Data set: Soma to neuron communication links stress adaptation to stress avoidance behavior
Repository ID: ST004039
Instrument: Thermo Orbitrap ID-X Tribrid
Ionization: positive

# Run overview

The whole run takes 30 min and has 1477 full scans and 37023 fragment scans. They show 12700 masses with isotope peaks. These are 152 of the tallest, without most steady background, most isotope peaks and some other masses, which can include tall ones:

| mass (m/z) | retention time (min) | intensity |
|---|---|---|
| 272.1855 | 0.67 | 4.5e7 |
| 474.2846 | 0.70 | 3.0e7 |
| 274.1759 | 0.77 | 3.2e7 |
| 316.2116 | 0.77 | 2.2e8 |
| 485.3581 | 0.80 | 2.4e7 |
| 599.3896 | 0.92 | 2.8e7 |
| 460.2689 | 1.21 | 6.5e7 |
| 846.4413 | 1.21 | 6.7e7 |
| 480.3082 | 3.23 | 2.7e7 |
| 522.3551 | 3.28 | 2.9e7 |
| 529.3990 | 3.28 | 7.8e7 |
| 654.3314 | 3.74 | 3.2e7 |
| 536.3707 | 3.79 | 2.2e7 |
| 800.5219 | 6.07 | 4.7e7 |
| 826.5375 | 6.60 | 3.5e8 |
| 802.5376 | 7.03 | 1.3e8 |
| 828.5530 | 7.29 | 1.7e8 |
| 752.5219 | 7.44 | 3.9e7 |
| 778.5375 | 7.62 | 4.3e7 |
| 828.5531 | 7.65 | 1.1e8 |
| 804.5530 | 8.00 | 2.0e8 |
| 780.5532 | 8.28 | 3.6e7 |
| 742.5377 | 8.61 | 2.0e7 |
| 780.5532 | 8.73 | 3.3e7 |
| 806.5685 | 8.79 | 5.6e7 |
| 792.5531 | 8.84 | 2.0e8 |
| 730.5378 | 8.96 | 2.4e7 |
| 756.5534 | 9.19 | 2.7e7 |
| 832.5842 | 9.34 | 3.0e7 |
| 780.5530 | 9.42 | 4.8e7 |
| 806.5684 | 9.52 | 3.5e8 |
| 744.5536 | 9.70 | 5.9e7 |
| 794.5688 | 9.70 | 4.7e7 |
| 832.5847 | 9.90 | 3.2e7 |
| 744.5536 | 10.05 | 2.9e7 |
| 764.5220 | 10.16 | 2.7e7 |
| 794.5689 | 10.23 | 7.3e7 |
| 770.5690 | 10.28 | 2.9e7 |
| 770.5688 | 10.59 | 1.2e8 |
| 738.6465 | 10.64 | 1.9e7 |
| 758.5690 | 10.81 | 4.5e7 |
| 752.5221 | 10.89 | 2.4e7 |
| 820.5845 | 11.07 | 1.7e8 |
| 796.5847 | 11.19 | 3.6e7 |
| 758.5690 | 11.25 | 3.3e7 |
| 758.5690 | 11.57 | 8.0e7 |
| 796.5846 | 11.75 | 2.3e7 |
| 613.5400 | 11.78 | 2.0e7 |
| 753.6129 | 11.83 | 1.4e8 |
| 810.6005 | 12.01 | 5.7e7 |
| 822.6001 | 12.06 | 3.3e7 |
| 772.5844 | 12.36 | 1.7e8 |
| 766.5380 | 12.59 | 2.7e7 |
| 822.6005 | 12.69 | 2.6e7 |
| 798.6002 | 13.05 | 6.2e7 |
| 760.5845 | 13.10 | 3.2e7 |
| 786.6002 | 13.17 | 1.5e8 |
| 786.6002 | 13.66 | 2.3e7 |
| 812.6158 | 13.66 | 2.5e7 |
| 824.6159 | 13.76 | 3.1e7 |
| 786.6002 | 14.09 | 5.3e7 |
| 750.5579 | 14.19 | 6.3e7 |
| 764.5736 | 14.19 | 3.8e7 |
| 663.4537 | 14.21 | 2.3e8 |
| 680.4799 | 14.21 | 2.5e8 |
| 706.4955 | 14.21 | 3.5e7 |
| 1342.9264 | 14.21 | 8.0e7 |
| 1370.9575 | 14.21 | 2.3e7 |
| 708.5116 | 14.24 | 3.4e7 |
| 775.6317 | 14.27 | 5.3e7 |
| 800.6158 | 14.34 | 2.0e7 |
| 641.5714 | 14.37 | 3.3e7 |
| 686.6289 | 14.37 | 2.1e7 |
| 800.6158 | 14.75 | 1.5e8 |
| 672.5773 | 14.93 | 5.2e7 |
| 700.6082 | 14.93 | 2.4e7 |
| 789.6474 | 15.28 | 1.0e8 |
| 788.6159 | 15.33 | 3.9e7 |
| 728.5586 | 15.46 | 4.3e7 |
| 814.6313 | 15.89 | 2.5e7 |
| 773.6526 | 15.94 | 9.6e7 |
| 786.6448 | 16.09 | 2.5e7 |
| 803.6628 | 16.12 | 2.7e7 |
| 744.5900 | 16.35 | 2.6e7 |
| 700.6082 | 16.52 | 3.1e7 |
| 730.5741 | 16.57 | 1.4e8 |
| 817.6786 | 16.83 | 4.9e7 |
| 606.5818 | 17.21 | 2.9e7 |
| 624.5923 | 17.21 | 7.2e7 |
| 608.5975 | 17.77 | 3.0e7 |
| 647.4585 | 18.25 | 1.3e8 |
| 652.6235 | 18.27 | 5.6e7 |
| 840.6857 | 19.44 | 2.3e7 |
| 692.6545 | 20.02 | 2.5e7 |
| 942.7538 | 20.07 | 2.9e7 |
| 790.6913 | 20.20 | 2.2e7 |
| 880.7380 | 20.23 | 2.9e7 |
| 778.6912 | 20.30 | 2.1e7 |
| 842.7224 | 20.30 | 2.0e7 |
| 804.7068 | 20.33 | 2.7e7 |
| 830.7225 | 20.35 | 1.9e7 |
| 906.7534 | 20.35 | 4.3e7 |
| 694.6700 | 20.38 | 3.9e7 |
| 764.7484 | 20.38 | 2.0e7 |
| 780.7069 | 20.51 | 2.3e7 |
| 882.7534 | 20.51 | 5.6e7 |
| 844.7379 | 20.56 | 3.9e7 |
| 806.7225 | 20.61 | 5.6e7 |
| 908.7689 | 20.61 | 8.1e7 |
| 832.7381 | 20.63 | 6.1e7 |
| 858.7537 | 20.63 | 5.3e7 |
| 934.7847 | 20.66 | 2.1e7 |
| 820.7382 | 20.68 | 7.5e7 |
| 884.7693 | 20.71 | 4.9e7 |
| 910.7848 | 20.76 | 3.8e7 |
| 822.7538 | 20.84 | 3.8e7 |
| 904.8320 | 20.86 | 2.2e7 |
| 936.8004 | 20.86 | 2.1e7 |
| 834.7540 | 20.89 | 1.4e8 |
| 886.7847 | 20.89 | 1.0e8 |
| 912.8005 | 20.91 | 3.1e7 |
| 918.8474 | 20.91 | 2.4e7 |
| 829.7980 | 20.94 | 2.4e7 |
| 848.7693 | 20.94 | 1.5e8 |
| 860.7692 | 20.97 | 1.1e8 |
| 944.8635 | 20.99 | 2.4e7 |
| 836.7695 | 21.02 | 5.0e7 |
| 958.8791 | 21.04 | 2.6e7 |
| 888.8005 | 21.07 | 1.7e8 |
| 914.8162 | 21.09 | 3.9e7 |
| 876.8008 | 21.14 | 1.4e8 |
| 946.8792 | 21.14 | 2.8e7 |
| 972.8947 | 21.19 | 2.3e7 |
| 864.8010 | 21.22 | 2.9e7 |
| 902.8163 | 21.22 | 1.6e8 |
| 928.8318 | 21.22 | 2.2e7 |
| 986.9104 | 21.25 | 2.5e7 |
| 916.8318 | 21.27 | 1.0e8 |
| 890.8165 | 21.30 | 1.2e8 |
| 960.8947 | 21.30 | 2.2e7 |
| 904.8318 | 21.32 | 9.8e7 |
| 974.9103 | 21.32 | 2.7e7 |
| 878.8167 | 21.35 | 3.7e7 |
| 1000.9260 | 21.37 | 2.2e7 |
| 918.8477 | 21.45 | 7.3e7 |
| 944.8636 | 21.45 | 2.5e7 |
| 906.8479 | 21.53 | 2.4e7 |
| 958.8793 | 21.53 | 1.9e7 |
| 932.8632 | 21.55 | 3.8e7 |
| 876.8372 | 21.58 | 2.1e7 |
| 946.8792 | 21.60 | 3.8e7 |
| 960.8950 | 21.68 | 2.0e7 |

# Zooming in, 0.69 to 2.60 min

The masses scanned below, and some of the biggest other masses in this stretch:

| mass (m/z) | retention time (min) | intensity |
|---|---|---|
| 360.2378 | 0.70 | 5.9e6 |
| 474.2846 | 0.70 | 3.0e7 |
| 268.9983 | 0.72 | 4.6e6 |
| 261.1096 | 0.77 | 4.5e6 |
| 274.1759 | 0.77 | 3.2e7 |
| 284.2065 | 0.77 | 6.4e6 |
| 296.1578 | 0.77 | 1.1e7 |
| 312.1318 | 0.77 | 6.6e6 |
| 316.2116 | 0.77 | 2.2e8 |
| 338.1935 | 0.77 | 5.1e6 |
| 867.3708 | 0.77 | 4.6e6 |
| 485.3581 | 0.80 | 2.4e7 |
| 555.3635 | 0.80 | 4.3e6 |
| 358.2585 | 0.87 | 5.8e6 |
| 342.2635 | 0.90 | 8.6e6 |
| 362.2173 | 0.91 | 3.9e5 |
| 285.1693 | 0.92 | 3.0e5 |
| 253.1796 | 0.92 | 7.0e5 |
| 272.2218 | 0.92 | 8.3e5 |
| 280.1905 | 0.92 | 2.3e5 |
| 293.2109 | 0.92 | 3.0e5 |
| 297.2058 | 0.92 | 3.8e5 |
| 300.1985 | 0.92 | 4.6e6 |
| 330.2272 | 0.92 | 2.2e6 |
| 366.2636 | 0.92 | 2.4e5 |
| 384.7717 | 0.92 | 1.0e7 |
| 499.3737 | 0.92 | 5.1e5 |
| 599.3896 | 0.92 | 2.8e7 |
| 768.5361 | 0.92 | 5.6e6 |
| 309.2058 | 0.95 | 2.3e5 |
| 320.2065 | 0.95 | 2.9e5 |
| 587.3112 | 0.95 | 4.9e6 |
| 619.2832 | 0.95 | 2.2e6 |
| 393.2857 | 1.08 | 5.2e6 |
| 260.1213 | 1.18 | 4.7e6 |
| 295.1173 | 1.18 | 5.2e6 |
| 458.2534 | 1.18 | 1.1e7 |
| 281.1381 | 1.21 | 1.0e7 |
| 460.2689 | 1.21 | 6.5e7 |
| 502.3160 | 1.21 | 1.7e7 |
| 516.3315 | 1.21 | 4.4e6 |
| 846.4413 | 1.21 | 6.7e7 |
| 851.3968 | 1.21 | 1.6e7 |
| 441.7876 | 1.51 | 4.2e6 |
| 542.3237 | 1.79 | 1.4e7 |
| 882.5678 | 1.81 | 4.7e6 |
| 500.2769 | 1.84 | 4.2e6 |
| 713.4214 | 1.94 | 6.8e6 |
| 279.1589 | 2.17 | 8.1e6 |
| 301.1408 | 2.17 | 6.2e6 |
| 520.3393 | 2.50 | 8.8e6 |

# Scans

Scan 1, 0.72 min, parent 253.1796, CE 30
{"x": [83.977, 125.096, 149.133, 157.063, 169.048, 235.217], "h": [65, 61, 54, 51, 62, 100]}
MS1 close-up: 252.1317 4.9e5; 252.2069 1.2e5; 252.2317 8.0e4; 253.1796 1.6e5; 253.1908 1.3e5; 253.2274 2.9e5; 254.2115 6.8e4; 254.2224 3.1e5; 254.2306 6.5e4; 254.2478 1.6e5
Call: Best ion formula, uncertain: C15H25O3+. A better scan would help confirm this. The spectrum may be mixed.

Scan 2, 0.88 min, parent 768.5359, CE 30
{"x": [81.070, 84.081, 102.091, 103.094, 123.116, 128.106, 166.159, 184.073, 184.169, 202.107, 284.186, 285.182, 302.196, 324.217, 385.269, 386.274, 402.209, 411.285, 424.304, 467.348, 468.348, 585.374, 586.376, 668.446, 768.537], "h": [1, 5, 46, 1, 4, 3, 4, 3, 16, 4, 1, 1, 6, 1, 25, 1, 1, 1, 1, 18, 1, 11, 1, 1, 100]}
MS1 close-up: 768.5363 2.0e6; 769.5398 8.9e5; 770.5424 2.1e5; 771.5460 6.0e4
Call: Low-mass fragments fit 166.159 C11H20N+, 128.106 C7H14NO+, 123.116 C9H15+, 102.091 C5H12NO+, 84.081 C5H10N+.

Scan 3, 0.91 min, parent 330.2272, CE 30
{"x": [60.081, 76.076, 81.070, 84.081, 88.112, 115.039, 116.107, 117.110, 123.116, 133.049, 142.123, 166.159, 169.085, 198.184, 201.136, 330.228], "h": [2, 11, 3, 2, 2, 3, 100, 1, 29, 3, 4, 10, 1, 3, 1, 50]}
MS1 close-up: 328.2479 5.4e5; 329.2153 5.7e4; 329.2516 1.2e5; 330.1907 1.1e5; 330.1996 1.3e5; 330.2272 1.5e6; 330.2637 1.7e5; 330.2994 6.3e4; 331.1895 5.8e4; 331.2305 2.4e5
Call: C17H32NO5+; most likely C17H31NO5 as [M+H]+. No structure assigned. Likely class: Fatty Acyls.
Peaks: m/z 76.076 C3H10NO+; m/z 116.107 C6H14NO+; m/z 123.116 C9H15+; m/z 166.159 C11H20N+; m/z 330.228 C17H32NO5+ precursor
Candidates for C17H31NO5 [M+H]+, with the chance of each: COCCN1C(C)(C)CC(OC(=O)CCCC(=O)O)CC1(C)C (in silico) 0.09; COCCN1C(C)(C)CC(OC(=O)CCC(=O)OC)CC1(C)C (in silico) 0.06; none of these 0.85

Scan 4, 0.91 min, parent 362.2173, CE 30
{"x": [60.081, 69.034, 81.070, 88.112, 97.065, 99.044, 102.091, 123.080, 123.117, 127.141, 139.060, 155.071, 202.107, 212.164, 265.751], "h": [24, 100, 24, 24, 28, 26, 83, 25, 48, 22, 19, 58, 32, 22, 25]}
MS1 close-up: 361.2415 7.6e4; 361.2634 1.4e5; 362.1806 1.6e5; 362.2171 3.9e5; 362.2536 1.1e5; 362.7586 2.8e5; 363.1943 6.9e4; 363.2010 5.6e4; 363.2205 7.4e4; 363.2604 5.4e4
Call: Best ion formula, uncertain: C17H32NO7+. The spectrum may be mixed.
Peaks: m/z 69.034 C4H5O+; m/z 81.070 C6H9+; m/z 97.065 C6H9O+; m/z 99.044 C5H7O2+; m/z 123.080 C8H11O+; m/z 123.117 C9H15+; m/z 139.060 C4H11O5+; m/z 155.071 C8H11O3+; m/z 202.107 C9H16NO4+; m/z 212.164 C12H22NO2+

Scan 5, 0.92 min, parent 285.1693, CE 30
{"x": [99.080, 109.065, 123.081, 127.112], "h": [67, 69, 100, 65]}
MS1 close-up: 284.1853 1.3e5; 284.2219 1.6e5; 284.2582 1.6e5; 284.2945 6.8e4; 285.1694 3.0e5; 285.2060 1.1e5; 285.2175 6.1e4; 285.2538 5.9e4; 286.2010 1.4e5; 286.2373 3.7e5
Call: Ion formula C15H25O5+; adduct and structure open.
Peaks: m/z 99.080 C6H11O+; m/z 109.065 C7H9O+; m/z 123.081 C8H11O+; m/z 127.112 C8H15O+

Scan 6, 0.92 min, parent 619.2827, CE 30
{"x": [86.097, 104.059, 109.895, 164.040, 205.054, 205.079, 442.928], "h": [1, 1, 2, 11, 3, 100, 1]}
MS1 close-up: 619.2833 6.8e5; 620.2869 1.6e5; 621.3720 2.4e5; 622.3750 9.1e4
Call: Unknown.

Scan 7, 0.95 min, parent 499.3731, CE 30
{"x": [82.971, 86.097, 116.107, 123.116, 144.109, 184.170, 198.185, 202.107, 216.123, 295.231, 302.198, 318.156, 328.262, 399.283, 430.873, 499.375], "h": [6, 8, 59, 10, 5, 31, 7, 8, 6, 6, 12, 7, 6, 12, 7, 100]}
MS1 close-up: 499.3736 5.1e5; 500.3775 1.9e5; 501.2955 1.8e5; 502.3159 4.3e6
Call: C27H51N2O6+; most likely C27H50N2O6 as [M+H]+. No structure assigned.
Peaks: m/z 86.097 C5H12N+; m/z 116.107 C6H14NO+; m/z 123.116 C9H15+; m/z 184.170 C11H22NO+; m/z 198.185 C12H24NO+; m/z 202.107 C9H16NO4+; m/z 216.123 C10H18NO4+; m/z 499.375 C27H51N2O6+ precursor

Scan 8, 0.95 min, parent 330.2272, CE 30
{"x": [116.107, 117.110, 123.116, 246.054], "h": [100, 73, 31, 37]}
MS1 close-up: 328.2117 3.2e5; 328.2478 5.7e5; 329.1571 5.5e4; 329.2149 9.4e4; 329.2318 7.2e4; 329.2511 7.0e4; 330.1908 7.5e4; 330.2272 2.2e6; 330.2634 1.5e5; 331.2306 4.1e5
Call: Ion formula C17H32NO5+; adduct and structure open.
Peaks: m/z 116.107 C6H14NO+; m/z 123.116 C9H15+

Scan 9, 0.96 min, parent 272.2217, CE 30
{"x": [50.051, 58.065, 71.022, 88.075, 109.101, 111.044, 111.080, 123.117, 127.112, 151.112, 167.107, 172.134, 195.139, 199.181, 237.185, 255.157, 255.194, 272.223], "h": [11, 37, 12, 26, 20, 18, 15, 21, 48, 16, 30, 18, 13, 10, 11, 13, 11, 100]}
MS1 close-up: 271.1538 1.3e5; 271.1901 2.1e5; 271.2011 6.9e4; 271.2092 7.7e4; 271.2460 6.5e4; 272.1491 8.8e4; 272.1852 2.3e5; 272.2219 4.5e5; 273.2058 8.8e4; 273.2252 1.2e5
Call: Ion formula C15H30NO3+; adduct and structure open.
Peaks: m/z 109.101 C8H13+; m/z 111.044 C6H7O2+; m/z 111.080 C7H11O+; m/z 123.117 C9H15+; m/z 127.112 C8H15O+; m/z 237.185 C15H25O2+ loss of H2O + NH3; m/z 255.194 C15H27O3+ loss of NH3; m/z 272.223 C15H30NO3+ precursor

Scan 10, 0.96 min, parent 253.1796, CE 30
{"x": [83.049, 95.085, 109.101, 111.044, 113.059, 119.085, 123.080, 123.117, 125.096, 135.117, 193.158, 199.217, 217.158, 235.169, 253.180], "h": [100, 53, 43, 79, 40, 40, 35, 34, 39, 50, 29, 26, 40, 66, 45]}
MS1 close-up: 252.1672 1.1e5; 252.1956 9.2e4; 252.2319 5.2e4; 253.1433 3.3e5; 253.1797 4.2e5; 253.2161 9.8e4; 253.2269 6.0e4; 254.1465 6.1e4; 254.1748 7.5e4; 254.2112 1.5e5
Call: Ion formula C15H25O3+; adduct and structure open.
Peaks: m/z 83.049 C5H7O+; m/z 95.085 C7H11+; m/z 109.101 C8H13+; m/z 111.044 C6H7O2+; m/z 113.059 C6H9O2+; m/z 119.085 C9H11+; m/z 123.080 C8H11O+; m/z 123.117 C9H15+; m/z 125.096 C8H13O+; m/z 135.117 C10H15+; m/z 193.158 C13H21O+ loss of C2H4O2; m/z 217.158 C15H21O+ loss of 2 H2O; m/z 235.169 C15H23O2+ loss of H2O; m/z 253.180 C15H25O3+ precursor

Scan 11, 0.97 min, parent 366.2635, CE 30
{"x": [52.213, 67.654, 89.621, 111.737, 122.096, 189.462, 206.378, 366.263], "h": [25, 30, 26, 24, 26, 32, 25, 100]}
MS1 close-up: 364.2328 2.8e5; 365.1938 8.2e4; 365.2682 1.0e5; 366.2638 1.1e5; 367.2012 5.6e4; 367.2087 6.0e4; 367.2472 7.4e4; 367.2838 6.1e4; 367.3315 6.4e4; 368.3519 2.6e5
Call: Best ion formula, uncertain: C21H36NO4+. Another ion of the same compound would help confirm this. Much of the strong signal is not assigned to this ion.

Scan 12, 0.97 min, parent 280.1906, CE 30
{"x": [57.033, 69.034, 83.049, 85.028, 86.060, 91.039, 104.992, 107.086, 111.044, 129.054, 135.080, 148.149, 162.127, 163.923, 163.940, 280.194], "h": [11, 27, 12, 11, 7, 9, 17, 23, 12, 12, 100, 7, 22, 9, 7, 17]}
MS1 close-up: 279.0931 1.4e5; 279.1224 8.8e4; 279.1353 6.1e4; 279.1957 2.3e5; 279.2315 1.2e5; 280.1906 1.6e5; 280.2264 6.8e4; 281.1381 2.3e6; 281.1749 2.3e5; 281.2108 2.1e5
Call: Best ion formula, uncertain: C16H26NO3+.
Peaks: m/z 57.033 C3H5O+; m/z 69.034 C4H5O+; m/z 83.049 C5H7O+; m/z 85.028 C4H5O2+; m/z 86.060 C4H8NO+; m/z 91.039 C3H7O3+; m/z 107.086 C8H11+; m/z 111.044 C6H7O2+; m/z 129.054 C6H9O3+; m/z 135.080 C9H11O+; m/z 162.127 C11H16N+

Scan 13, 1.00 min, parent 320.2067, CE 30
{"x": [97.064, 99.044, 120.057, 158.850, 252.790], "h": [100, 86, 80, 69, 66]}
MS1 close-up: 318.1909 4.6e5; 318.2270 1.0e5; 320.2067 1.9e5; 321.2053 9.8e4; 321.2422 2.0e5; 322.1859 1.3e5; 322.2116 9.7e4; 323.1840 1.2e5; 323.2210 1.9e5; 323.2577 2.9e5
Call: Ion formula C15H30NO6+; adduct and structure open. Another ion of the same compound would help confirm this.
Peaks: m/z 97.064 C6H9O+; m/z 99.044 C5H7O2+; m/z 120.057 C8H8O+•

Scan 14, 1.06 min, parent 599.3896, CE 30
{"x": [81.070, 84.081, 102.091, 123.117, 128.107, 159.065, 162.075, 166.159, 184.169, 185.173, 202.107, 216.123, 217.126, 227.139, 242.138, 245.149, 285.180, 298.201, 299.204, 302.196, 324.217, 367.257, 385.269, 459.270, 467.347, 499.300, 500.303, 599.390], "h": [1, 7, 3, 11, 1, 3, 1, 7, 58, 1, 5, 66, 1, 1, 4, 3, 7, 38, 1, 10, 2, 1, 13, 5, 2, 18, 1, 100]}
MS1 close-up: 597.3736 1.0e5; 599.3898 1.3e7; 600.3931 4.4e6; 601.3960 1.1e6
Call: Tentative formulas, best first: C31H55N2O9+ 0.82. Assuming C31H55N2O9+: assigned ions: 499.300 C25H43N2O8+, 459.270 C22H39N2O8+, 385.269 C20H37N2O5+, 302.196 C15H28NO5+, 298.201 C16H28NO4+, 285.180 C14H25N2O4+, 245.149 C11H21N2O4+, 242.138 C12H20NO4+, 216.123 C10H18NO4+, 202.107 C9H16NO4+, 184.169 C11H22NO+, 166.159 C11H20N+, 123.117 C9H15+, 84.081 C5H10N+.

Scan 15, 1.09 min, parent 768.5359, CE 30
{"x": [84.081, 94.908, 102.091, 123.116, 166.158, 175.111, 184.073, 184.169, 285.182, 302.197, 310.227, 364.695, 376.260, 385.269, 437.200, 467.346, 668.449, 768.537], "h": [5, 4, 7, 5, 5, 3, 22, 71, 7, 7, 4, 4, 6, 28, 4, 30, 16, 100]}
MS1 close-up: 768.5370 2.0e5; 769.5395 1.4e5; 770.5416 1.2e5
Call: Low-mass fragments fit 166.158 C11H20N+, 123.116 C9H15+, 102.091 C5H12NO+, 84.081 C5H10N+.

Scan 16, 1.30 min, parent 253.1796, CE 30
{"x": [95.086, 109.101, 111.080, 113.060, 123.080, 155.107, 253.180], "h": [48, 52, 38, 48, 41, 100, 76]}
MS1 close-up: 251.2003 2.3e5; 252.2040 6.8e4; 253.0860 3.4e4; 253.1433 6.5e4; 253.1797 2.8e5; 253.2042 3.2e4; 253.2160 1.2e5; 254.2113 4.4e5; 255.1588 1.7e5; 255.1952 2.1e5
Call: Ion formula C15H25O3+; adduct and structure open.
Peaks: m/z 95.086 C7H11+; m/z 109.101 C8H13+; m/z 111.080 C7H11O+; m/z 113.060 C6H9O2+; m/z 123.080 C8H11O+; m/z 155.107 C9H15O2+ loss of C6H10O; m/z 253.180 C15H25O3+ precursor

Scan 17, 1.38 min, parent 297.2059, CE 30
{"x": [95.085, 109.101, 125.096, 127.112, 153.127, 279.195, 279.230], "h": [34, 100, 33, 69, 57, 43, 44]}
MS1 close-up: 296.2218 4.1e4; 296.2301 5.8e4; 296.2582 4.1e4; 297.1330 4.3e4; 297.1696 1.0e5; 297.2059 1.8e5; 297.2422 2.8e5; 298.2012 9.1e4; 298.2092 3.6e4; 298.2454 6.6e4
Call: Best ion formula, uncertain: C17H29O4+. The spectrum may be mixed.
Peaks: m/z 95.085 C7H11+; m/z 109.101 C8H13+; m/z 125.096 C8H13O+; m/z 127.112 C8H15O+; m/z 153.127 C10H17O+; m/z 279.195 C17H27O3+ loss of H2O

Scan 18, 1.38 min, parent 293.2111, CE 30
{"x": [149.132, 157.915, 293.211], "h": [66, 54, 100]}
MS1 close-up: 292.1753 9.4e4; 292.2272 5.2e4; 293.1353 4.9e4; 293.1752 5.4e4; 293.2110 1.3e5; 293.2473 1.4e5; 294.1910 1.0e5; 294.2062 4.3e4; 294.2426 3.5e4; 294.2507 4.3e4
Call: Ion formula C18H29O3+; adduct and structure open. A better scan would help confirm this. The spectrum may be mixed.
Peaks: m/z 149.132 C11H17+; m/z 293.211 C18H29O3+ precursor

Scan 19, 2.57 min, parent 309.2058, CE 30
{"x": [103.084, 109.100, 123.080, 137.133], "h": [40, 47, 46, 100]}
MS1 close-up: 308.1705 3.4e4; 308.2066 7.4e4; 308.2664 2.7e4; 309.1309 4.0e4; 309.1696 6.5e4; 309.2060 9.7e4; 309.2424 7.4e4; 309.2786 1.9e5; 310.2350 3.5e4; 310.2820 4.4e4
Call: Ion formula C18H29O4+; adduct and structure open.
Peaks: m/z 109.100 C8H13+; m/z 123.080 C8H11O+; m/z 137.133 C10H17+

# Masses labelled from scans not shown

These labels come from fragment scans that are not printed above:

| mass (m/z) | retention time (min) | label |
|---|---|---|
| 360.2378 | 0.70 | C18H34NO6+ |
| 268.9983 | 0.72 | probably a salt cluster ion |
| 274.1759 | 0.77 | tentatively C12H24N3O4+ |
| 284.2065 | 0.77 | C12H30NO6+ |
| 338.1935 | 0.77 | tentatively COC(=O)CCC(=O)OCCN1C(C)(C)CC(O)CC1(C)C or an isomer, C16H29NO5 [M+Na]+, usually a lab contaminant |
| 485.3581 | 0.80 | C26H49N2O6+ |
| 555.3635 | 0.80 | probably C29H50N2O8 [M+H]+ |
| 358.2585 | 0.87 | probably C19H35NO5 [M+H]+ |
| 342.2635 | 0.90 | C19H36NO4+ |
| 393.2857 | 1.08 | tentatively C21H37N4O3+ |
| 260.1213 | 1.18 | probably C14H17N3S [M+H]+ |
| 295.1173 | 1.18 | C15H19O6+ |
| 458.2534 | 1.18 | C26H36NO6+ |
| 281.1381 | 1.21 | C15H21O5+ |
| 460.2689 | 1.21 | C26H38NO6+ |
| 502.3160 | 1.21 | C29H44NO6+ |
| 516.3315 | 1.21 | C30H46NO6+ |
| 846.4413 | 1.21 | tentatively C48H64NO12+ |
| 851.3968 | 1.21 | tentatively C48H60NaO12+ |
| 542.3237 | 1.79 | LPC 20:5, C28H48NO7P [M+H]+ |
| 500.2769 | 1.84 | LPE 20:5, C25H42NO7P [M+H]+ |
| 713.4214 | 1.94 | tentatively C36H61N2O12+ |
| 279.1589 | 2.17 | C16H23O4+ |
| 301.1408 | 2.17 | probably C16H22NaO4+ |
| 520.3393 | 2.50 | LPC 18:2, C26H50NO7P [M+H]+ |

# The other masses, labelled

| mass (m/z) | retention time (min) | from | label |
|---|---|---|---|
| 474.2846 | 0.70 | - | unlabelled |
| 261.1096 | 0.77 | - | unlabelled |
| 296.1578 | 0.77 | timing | probably [M+Na]+ of the molecule that gives 274.1759 (tentatively C12H23N3O4) |
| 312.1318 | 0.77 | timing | probably [M+K]+ of the molecule that gives 274.1759 (tentatively C12H23N3O4) |
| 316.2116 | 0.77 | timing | probably [M+H]+ of the molecule that gives 338.1935 (tentatively COC(=O)CCC(=O)OCCN1C(C)(C)CC(O)CC1(C)C or an isomer), usually a lab contaminant |
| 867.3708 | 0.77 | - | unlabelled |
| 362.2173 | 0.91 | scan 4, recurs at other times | tentatively C17H32NO7+ (the spectrum may be mixed) (perhaps background, or a peak's tail) |
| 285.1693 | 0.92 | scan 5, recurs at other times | C15H25O5+ (perhaps background, or a peak's tail) |
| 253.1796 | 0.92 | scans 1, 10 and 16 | tentatively C15H25O3+ (the spectrum may be mixed) |
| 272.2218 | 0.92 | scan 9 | C15H30NO3+ |
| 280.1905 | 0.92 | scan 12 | tentatively C16H26NO3+ |
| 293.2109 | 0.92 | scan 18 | probably C18H29O3+ (the spectrum may be mixed) |
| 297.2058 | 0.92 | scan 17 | tentatively C17H29O4+ (the spectrum may be mixed) |
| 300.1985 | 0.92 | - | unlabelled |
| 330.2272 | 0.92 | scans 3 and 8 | probably C17H31NO5 [M+H]+ |
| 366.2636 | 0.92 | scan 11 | tentatively C21H36NO4+ (the spectrum may be mixed) |
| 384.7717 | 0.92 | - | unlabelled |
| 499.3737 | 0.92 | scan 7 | probably C27H50N2O6 [M+H]+ |
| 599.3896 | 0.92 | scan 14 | unlabelled |
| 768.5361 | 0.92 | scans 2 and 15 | unlabelled |
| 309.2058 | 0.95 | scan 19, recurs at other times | C18H29O4+ (perhaps background, or a peak's tail) |
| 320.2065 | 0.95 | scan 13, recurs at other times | probably C15H30NO6+ (perhaps background, or a peak's tail) |
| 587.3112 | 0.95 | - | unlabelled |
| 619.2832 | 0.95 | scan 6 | unlabelled |
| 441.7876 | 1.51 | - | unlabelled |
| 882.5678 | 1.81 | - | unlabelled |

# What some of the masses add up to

- At 0.77 min, 2 masses probably come from one molecule, tentatively COC(=O)CCC(=O)OCCN1C(C)(C)CC(O)CC1(C)C or an isomer (C16H29NO5), usually a lab contaminant: 338.1935 [M+Na]+ and 316.2116 [M+H]+.
- At 0.77 min, 3 masses probably come from one molecule, C12H23N3O4: 274.1759 [M+H]+, 296.1578 [M+Na]+ and 312.1318 [M+K]+.